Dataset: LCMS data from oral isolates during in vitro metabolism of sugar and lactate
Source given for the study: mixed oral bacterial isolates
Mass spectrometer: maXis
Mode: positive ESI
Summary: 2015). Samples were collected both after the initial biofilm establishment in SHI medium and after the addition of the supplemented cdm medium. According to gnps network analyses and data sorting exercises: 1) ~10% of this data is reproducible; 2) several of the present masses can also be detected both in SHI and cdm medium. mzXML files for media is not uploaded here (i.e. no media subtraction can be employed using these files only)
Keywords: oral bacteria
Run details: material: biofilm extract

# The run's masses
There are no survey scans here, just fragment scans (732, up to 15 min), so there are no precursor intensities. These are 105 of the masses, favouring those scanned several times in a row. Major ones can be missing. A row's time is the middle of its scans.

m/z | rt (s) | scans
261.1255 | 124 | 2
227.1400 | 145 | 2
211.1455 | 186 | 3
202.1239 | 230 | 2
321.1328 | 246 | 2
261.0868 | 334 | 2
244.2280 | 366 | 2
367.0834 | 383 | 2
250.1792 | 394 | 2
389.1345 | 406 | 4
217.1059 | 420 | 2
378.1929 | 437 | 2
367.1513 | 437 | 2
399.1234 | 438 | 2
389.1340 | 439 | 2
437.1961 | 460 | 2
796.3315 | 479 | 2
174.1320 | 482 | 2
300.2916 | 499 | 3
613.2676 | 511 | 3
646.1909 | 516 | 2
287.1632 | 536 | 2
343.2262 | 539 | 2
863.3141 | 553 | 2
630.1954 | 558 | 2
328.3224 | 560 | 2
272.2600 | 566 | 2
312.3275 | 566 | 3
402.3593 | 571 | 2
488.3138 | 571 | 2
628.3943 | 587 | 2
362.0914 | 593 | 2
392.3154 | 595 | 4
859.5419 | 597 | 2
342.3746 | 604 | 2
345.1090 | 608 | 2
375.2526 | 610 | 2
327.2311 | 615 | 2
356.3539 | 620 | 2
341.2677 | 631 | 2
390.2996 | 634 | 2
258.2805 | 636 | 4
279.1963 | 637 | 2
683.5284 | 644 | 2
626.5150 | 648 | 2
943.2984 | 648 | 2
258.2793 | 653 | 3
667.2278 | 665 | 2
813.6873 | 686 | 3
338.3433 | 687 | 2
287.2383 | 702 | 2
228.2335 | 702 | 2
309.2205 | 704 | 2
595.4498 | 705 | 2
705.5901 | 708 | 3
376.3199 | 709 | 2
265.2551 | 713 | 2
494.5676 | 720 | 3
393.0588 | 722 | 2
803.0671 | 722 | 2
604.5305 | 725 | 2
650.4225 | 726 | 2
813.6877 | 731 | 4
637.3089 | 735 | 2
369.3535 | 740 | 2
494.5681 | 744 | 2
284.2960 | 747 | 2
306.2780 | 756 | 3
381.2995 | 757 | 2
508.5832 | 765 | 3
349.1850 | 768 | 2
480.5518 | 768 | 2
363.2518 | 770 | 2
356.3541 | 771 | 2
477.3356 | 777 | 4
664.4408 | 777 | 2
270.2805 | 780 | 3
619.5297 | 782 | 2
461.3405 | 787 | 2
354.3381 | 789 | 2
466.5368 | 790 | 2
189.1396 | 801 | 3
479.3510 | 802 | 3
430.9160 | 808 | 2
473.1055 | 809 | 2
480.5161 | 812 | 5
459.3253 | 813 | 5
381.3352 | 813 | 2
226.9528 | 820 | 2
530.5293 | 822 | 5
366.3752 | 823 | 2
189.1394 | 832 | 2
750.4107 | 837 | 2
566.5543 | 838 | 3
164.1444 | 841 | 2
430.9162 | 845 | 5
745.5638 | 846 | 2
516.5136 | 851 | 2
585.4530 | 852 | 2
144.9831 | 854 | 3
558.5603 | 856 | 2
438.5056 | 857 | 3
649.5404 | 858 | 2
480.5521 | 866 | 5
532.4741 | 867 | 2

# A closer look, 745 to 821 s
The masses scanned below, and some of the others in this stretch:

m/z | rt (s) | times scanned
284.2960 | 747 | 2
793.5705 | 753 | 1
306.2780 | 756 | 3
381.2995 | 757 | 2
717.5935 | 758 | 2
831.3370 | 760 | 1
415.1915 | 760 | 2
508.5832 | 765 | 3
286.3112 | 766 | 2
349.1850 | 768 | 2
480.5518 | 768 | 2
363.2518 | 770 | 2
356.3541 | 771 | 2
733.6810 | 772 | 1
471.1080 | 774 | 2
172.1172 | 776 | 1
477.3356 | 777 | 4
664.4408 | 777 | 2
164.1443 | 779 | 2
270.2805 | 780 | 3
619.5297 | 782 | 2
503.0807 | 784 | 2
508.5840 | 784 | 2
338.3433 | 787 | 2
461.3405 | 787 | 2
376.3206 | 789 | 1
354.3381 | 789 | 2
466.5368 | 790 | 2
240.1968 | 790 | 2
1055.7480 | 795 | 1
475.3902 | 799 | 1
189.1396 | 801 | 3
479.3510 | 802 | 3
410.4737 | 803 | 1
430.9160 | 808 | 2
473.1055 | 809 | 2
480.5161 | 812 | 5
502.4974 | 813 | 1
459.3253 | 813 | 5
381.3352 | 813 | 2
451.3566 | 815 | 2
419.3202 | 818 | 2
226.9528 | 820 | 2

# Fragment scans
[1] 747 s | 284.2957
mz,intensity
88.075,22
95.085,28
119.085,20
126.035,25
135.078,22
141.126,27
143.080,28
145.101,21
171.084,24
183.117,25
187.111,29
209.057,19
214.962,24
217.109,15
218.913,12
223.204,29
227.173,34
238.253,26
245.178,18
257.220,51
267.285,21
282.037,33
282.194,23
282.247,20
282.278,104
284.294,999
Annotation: Precursor loses C2H6O to 238.253. Best ion formula, uncertain: C18H38NO+.

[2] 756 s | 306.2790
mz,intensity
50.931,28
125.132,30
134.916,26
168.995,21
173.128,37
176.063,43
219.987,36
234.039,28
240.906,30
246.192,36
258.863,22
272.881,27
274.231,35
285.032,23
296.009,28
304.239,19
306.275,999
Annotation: Best ion formula, uncertain: C18H37NNaO+. This ion alone may not settle the call.

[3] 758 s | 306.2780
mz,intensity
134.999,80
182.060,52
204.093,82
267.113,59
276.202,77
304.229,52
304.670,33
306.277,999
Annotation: Best ion formula, uncertain: C18H37NNaO+. This ion alone may not settle the call.

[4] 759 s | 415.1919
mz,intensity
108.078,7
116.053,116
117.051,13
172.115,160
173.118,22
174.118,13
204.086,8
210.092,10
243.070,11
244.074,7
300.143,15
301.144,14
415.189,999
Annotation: No formula scored well. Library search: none.

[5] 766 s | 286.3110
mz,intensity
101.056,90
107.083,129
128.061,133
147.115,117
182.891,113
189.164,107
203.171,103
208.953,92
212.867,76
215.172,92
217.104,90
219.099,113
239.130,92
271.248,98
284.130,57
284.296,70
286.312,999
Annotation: Best ion formula, uncertain: C18H40NO+. This scan alone may not settle the call.

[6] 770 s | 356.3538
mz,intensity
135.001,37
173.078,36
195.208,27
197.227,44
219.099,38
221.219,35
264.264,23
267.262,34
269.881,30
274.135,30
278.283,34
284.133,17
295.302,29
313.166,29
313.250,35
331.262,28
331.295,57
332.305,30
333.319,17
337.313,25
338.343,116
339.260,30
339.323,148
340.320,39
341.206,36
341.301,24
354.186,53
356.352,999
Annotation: Precursor loses NH3 to 339.323, H2O to 338.343. C22H46NO2+; most likely C22H45NO2 as [M+H]+. No structure assigned.

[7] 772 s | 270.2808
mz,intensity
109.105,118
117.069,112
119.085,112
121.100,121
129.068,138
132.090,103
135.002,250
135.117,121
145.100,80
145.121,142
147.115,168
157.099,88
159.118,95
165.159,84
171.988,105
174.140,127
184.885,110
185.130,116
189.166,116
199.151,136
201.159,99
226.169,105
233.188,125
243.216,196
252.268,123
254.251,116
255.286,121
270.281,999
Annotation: Precursor loses H2O to 252.268. No formula scored well. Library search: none.

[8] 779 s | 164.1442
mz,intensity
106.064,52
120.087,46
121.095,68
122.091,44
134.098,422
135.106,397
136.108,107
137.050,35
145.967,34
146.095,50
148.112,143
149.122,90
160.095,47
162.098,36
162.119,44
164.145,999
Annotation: C11H18N+; most likely C11H17N as [M+H]+. No structure assigned. This scan alone may not settle the call.

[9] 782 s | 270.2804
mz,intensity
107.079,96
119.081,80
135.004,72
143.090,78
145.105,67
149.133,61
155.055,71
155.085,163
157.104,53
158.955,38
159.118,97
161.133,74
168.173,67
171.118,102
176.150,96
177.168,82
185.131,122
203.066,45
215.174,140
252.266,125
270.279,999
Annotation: Best ion formula, uncertain: C17H36NO+. This scan alone may not settle the call.

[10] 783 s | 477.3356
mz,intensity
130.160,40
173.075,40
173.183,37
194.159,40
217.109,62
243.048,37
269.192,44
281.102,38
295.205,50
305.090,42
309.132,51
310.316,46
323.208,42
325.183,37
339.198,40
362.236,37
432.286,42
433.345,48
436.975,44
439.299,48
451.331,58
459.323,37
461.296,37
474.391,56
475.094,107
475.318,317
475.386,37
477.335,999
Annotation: Precursor loses H2O to 459.323, CO2 to 433.345. By mass alone: 130.160 C8H20N+. No formula scored well. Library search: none.

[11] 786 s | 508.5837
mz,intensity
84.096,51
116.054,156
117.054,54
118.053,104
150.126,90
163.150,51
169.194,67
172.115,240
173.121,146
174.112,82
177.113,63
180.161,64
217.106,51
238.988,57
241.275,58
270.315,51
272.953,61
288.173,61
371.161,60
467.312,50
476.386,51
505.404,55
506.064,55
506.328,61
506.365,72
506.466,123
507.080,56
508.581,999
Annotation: By mass alone: 169.194 C12H25+, 117.054 C5H9O3+. No formula scored well. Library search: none.

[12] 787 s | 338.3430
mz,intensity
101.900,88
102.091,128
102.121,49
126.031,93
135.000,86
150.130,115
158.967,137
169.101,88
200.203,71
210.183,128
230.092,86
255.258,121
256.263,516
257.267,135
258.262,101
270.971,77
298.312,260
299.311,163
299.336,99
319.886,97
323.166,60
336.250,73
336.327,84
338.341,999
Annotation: Best ion formula, uncertain: C22H44NO+. This scan alone may not settle the call.

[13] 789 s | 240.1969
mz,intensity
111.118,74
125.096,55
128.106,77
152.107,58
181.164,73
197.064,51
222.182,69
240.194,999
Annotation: Best ion formula, uncertain: C14H26NO2+.

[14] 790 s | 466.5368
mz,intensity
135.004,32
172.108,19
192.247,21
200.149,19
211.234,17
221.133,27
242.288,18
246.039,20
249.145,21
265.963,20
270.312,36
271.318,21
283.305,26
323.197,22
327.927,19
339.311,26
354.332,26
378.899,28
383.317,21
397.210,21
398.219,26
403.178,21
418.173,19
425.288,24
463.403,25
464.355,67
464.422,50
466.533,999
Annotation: Best ion formula, uncertain: C32H68N+.

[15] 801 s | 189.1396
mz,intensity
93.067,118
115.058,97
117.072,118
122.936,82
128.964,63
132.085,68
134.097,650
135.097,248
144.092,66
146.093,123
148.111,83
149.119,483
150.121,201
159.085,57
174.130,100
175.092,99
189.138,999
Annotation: The ion is C12H17N2+. This scan alone may not settle the call.

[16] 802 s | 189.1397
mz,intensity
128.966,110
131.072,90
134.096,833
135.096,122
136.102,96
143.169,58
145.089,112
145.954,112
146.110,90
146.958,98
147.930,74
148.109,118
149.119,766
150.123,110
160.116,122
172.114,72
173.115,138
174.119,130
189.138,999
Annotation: The ion is C12H17N2+. This scan alone may not settle the call.

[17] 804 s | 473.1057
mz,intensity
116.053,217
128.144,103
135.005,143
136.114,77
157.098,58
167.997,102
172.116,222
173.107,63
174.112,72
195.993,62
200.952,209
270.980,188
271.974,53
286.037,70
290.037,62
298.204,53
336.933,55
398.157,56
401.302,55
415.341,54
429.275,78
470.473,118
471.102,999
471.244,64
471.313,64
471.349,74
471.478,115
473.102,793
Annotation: By mass alone: 136.114 C9H14N+, 128.144 C8H18N+. No formula scored well. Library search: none.

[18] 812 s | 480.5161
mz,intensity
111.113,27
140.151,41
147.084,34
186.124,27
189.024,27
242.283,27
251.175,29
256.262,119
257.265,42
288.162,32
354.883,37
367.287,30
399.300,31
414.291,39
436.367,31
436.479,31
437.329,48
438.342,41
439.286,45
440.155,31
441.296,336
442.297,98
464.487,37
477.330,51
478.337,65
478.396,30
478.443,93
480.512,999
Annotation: Best ion formula, uncertain: C32H66NO+. This scan alone may not settle the call.

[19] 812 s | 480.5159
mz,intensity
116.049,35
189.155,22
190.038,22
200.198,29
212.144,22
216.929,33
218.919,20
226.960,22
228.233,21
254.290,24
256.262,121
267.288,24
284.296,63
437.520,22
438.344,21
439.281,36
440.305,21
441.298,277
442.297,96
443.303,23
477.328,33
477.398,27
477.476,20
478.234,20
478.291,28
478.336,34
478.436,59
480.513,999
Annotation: Best ion formula, uncertain: C32H66NO+. This scan alone may not settle the call.

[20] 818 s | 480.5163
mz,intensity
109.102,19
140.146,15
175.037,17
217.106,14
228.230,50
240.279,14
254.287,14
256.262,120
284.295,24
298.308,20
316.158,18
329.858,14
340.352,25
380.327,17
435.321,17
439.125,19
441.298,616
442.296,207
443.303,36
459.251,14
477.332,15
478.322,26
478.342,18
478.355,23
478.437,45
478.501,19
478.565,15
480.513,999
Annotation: Best ion formula, uncertain: C32H66NO+.

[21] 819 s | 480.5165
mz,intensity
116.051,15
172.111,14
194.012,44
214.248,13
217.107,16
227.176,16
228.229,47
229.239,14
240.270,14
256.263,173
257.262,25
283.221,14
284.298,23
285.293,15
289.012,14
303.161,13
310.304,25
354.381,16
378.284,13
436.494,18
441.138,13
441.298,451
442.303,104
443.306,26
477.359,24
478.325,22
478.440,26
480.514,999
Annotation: Best ion formula, uncertain: C32H66NO+.

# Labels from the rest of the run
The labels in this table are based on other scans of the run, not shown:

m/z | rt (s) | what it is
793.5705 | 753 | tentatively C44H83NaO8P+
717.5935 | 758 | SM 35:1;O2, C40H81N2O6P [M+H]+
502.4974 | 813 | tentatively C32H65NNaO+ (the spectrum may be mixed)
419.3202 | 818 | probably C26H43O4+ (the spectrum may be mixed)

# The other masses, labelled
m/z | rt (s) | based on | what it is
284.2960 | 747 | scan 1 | tentatively C18H38NO+
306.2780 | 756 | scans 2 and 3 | tentatively C18H37NNaO+
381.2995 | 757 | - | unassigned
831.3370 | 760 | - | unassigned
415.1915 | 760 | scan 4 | unassigned
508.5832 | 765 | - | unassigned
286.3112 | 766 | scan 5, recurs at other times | tentatively C18H40NO+ (perhaps background, or a peak's tail)
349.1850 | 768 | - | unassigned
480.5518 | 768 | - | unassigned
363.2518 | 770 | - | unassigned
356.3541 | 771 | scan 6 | probably C22H45NO2 [M+H]+
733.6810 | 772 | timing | probably [2M+Na]+ of the molecule that gives 356.3541 (C22H45NO2)
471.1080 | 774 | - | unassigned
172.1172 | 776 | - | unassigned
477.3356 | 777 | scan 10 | unassigned
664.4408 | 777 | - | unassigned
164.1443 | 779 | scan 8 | probably C11H17N [M+H]+
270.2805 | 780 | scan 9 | tentatively C17H36NO+
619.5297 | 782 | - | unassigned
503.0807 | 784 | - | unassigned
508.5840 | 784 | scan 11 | unassigned
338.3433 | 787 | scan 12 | tentatively C22H44NO+
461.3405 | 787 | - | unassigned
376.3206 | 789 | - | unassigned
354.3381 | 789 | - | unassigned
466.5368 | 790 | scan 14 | tentatively C32H68N+
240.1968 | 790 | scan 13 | tentatively C14H26NO2+
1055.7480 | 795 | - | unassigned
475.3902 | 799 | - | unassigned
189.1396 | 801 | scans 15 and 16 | probably C12H17N2+
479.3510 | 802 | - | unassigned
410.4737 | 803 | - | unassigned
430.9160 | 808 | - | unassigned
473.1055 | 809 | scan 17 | unassigned
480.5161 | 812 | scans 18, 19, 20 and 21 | tentatively C32H66NO+
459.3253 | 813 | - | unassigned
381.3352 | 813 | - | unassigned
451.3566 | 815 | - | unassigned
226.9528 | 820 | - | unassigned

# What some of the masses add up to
- At 771 s, 2 masses probably come from one molecule, C22H45NO2: 356.3541 [M+H]+ and 733.6810 [2M+Na]+.